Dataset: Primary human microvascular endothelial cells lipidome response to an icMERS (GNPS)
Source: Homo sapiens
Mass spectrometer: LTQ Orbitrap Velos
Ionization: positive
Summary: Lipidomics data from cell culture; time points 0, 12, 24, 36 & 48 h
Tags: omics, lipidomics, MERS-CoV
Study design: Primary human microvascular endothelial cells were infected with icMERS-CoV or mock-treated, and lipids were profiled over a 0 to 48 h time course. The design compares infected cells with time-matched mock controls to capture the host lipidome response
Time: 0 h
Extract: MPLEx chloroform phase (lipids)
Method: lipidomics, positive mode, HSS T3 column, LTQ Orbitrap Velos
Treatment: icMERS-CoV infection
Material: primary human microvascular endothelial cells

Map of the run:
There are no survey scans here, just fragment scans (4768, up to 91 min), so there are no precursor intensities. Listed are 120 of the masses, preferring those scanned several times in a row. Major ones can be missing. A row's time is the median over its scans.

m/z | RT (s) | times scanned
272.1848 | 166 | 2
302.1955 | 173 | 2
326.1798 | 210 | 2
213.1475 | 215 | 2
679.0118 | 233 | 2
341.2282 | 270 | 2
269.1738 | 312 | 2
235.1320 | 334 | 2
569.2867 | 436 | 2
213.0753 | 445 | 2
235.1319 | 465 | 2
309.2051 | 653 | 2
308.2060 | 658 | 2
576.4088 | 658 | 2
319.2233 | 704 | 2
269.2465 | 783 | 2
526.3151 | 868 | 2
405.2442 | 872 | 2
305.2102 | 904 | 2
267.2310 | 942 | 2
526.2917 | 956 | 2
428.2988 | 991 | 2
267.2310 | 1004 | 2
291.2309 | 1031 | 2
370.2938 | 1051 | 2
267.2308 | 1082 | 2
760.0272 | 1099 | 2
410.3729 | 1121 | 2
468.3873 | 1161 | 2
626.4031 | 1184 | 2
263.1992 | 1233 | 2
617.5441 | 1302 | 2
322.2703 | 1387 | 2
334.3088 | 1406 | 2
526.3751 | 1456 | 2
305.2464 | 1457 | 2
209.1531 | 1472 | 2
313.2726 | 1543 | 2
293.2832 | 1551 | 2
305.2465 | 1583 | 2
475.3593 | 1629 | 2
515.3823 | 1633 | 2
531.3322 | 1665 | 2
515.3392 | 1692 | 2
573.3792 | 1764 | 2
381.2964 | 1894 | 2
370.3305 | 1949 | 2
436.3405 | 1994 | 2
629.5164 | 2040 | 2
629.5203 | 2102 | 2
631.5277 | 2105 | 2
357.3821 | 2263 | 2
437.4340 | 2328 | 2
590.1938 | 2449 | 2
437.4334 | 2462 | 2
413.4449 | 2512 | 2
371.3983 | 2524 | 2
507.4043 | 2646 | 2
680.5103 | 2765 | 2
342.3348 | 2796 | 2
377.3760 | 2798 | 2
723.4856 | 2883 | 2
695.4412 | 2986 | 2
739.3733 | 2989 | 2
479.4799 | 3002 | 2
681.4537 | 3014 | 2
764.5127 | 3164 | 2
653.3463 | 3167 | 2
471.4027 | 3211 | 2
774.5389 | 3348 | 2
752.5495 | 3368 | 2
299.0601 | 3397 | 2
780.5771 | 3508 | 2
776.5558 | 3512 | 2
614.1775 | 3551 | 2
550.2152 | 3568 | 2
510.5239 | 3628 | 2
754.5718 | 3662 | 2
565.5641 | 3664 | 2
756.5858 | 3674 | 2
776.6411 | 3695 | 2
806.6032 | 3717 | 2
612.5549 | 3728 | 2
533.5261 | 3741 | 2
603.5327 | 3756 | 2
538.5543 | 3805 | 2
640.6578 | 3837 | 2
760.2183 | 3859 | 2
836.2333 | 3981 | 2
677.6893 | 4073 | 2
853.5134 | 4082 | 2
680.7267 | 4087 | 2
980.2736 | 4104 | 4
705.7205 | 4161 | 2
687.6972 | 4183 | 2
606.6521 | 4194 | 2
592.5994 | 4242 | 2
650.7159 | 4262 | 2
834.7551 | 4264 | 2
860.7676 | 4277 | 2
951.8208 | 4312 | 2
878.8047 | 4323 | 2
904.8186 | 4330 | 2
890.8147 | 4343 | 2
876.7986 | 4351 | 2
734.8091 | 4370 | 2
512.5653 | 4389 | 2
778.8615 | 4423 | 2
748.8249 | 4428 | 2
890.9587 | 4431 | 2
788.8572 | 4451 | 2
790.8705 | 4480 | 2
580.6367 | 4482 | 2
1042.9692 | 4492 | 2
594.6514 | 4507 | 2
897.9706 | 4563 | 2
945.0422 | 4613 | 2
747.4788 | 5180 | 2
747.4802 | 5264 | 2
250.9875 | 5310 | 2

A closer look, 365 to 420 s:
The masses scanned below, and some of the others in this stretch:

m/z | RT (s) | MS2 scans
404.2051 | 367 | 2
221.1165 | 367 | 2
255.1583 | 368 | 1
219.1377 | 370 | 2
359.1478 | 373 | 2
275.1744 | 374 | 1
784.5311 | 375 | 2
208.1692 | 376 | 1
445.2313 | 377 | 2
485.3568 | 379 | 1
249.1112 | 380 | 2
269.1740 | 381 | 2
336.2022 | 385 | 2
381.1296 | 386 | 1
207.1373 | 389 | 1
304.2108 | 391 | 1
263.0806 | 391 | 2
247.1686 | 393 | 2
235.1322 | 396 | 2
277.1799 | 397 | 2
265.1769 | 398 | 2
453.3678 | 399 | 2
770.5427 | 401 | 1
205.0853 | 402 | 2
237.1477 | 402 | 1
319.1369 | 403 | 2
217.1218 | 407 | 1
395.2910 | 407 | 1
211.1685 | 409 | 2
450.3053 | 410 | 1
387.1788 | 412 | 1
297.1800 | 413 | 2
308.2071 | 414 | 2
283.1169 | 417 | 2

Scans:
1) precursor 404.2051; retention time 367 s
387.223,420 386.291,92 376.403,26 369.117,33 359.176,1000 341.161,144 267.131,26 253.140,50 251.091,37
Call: Ion formula C22H30NO6+; adduct and structure open. This scan alone may not settle the call.

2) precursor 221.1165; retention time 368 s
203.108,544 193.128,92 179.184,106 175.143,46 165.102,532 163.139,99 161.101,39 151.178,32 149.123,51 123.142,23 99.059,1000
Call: Ion formula C13H17O3+; adduct and structure open. This scan alone may not settle the call. Much of the strong signal is not assigned to this ion.

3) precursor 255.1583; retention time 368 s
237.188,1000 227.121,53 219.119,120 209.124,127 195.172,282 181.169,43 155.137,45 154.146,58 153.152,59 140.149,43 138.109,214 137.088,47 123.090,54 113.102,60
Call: Tentative composition C14H23O4+. Another ion of the same compound would help confirm this. Much of the strong signal is not assigned to this ion.

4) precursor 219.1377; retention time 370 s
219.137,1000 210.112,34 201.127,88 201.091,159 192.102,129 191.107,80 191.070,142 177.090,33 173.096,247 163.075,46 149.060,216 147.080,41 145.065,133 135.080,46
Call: C14H19O2+; most likely C14H18O2 as [M+H]+. No structure assigned. (p = 0.88).
Peaks: 135.080: C9H11O+ loss of C5H8O; 145.065: C10H9O+ loss of C4H10O; 147.080: C10H11O+ loss of C4H8O; 149.060: C9H9O2+ loss of C5H10; 163.075: C10H11O2+ loss of C4H8; 173.096: C12H13O+ loss of C2H6O; 177.090: C11H13O2+ loss of C3H6; 191.107: C12H15O2+ loss of C2H4; 201.127: C14H17O+ loss of H2O; 219.137: C14H19O2+ precursor

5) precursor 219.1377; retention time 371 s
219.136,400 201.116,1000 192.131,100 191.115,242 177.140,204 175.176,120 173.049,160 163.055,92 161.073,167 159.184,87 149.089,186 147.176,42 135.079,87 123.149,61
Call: Ion formula C14H19O2+; adduct and structure open. This scan alone may not settle the call. Much of the strong signal is not assigned to this ion.

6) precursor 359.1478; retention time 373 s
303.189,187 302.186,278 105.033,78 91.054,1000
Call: Ion formula C20H23O6+; adduct and structure open. This scan alone may not settle the call. (p = 0.93).
Peaks: 91.054: C7H7+; 105.033: C7H5O+

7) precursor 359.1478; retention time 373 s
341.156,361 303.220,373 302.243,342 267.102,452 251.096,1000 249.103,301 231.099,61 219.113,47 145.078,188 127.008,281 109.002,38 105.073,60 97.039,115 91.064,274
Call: Ion formula C20H23O6+; adduct and structure open. This scan alone may not settle the call. Much of the strong signal is not assigned to this ion.

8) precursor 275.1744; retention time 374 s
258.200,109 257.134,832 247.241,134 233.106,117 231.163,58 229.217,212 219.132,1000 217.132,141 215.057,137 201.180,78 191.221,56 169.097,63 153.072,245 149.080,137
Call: Tentative composition C16H23N2O2+. Another ion of the same compound would help confirm this.

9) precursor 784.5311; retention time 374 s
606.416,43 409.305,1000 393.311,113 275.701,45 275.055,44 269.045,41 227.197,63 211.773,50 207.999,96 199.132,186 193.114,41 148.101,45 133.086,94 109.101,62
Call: Small ions: 133.086 C6H13O3+, 109.101 C8H13+.

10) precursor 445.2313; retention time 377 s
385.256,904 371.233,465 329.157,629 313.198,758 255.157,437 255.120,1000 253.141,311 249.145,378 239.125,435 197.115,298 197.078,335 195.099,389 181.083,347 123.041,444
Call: Unknown.

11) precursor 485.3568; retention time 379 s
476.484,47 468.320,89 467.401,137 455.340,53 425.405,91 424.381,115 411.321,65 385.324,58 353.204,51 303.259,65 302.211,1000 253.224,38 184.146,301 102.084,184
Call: Ion formula C26H49N2O6+; adduct and structure open. This scan alone may not settle the call.

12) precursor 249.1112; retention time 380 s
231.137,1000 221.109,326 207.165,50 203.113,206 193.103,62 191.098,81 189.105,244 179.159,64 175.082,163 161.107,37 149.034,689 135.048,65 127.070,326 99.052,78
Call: Ion formula C14H17O4+; adduct and structure open. This scan alone may not settle the call. Much of the strong signal is not assigned to this ion.

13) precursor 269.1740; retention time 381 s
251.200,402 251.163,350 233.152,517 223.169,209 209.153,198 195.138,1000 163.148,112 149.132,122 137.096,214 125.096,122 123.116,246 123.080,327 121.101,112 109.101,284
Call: C15H25O4+; most likely C15H24O4 as [M+H]+. No structure assigned. (p = 0.73).
Peaks: 109.101: C8H13+; 121.101: C9H13+; 123.080: C8H11O+; 123.116: C9H15+; 125.096: C8H13O+; 137.096: C9H13O+; 149.132: C11H17+; 163.148: C12H19+; 195.138: C12H19O2+ loss of C3H6O2; 209.153: C13H21O2+ loss of C2H4O2; 223.169: C14H23O2+ loss of CH2O2; 251.163: C15H23O3+ loss of H2O

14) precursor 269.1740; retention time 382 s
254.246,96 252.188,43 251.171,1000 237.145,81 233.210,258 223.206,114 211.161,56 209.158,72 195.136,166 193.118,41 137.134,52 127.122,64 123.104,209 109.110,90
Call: Ion formula C15H25O4+; adduct and structure open. This scan alone may not settle the call. Much of the strong signal is not assigned to this ion.

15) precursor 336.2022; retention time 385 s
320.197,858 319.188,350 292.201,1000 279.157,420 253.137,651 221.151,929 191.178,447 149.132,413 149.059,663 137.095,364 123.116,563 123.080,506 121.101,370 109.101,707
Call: Small ions: 137.095 C9H13O+, 123.116 C9H15+, 123.080 C8H11O+, 121.101 C9H13+, 109.101 C8H13+.

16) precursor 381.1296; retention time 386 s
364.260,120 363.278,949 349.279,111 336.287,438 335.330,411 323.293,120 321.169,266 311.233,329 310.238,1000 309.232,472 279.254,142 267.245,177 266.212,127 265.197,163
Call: Tentative composition C20H22NaO6+. This scan alone may not settle the call.

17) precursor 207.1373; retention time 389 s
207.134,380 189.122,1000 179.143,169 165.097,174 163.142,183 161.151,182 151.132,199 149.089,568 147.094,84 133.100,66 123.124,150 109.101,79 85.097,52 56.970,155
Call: Tentative composition C13H19O2+. Much of the strong signal is not assigned to this ion.

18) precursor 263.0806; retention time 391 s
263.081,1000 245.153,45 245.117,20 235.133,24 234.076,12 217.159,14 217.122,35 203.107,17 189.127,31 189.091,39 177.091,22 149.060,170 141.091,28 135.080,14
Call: Small ions: 141.091 C8H13O2+. Tentative formulas, best first: C16H11N2O2+, score 0.10.

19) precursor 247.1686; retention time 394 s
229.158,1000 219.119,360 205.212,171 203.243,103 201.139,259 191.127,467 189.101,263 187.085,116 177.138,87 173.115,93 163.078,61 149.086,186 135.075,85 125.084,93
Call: Tentative composition C16H23O2+. Much of the strong signal is not assigned to this ion.

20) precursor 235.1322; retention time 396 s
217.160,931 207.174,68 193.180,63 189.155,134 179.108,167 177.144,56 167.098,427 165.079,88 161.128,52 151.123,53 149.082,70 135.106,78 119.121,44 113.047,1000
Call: Ion formula C14H19O3+; adduct and structure open. This scan alone may not settle the call. Much of the strong signal is not assigned to this ion.

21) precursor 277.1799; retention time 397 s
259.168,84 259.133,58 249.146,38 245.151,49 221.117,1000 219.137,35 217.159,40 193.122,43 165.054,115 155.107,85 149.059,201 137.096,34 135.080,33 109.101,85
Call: C17H25O3+; most likely C17H24O3 as [M+H]+. No structure assigned. (p = 0.77).
Peaks: 109.101: C8H13+; 149.059: C9H9O2+; 155.107: C9H15O2+; 165.054: C9H9O3+; 193.122: C12H17O2+ loss of C5H8O; 217.159: C15H21O+ loss of C2H4O2; 221.117: C13H17O3+ loss of C4H8; 259.168: C17H23O2+ loss of H2O

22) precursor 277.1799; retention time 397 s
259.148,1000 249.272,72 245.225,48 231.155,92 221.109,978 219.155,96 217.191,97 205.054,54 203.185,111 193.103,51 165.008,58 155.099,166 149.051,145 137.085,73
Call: Ion formula C17H25O3+; adduct and structure open. This scan alone may not settle the call. Much of the strong signal is not assigned to this ion.

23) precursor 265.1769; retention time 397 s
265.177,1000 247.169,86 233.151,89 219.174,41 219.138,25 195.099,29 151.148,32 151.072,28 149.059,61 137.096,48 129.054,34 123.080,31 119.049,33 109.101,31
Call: Mass differences fit CH4O to 233.151. Small ions: 151.148 C11H19+, 129.054 C6H9O3+, 109.101 C8H13+.

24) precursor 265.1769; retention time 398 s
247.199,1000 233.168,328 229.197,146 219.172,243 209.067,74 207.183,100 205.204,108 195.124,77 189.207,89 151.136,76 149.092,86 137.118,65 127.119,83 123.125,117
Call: Mass differences fit CH2O2 to 219.172. Small ions: 149.092 C5H13N2O3+.

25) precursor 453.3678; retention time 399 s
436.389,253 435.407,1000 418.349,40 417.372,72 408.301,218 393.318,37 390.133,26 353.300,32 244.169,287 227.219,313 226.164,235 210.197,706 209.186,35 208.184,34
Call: Tentative composition C26H49N2O4+. This scan alone may not settle the call. Much of the strong signal is not assigned to this ion.

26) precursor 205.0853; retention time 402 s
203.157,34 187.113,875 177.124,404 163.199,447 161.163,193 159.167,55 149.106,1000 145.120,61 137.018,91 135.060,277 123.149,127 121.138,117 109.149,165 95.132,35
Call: Tentative composition C12H13O3+. This scan alone may not settle the call. Much of the strong signal is not assigned to this ion.

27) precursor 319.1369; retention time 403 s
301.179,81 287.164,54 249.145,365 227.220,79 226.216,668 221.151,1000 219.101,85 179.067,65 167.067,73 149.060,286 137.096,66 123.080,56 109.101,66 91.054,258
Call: Tentative composition C14H23O8+. This spectrum alone may not be enough to confirm it.

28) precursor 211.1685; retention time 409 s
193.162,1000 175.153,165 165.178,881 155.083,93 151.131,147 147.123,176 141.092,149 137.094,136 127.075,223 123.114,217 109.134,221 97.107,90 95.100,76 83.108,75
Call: Tentative composition C13H23O2+. Much of the strong signal is not assigned to this ion.

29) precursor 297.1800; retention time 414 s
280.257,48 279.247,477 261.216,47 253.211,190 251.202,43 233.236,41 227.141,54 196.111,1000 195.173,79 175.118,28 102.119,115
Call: Tentative composition C15H25N2O4+. This scan alone may not settle the call.

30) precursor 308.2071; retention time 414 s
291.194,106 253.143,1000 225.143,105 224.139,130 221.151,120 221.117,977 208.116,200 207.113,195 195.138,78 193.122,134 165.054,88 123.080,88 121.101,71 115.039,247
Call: No confident match or formula.

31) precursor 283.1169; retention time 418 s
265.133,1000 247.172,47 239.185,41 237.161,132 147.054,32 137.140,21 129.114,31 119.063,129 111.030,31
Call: Tentative composition C14H19O6+. This scan alone may not settle the call. Much of the strong signal is not assigned to this ion.

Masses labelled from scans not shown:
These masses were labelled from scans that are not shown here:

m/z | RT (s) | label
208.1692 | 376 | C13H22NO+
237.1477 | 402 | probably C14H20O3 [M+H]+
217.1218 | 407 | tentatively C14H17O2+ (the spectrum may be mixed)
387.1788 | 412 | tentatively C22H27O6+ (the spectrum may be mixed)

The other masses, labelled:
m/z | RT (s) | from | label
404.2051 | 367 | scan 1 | probably C22H30NO6+
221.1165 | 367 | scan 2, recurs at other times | probably C13H17O3+ (the spectrum may be mixed) (perhaps background, or a peak's tail)
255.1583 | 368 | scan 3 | tentatively C14H23O4+ (the spectrum may be mixed)
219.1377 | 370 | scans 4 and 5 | probably C14H18O2 [M+H]+
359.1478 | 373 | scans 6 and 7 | probably C20H23O6+
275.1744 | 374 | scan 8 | tentatively C16H23N2O2+
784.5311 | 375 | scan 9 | unknown
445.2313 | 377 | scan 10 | unknown
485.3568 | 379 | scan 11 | probably C26H49N2O6+
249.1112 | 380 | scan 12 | probably C14H17O4+ (the spectrum may be mixed)
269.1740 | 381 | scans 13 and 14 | probably C15H24O4 [M+H]+
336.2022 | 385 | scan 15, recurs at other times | unknown (perhaps background, or a peak's tail)
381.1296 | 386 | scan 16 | tentatively C20H22NaO6+
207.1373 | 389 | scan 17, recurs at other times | tentatively C13H19O2+ (the spectrum may be mixed) (perhaps background, or a peak's tail)
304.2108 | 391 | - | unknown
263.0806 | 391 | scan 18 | unknown
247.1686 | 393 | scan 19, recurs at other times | tentatively C16H23O2+ (the spectrum may be mixed) (perhaps background, or a peak's tail)
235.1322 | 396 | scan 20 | probably C14H19O3+ (the spectrum may be mixed)
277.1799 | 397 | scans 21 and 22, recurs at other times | probably C17H24O3 [M+H]+ (perhaps background, or a peak's tail)
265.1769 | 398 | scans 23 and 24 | unknown
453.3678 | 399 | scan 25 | tentatively C26H49N2O4+ (the spectrum may be mixed)
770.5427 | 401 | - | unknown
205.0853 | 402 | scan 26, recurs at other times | tentatively C12H13O3+ (the spectrum may be mixed) (perhaps background, or a peak's tail)
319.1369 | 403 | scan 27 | tentatively C14H23O8+
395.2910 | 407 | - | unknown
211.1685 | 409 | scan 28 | tentatively C13H23O2+ (the spectrum may be mixed)
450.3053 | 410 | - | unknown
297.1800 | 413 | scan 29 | tentatively C15H25N2O4+
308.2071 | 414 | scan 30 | unknown
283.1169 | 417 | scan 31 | tentatively C14H19O6+ (the spectrum may be mixed)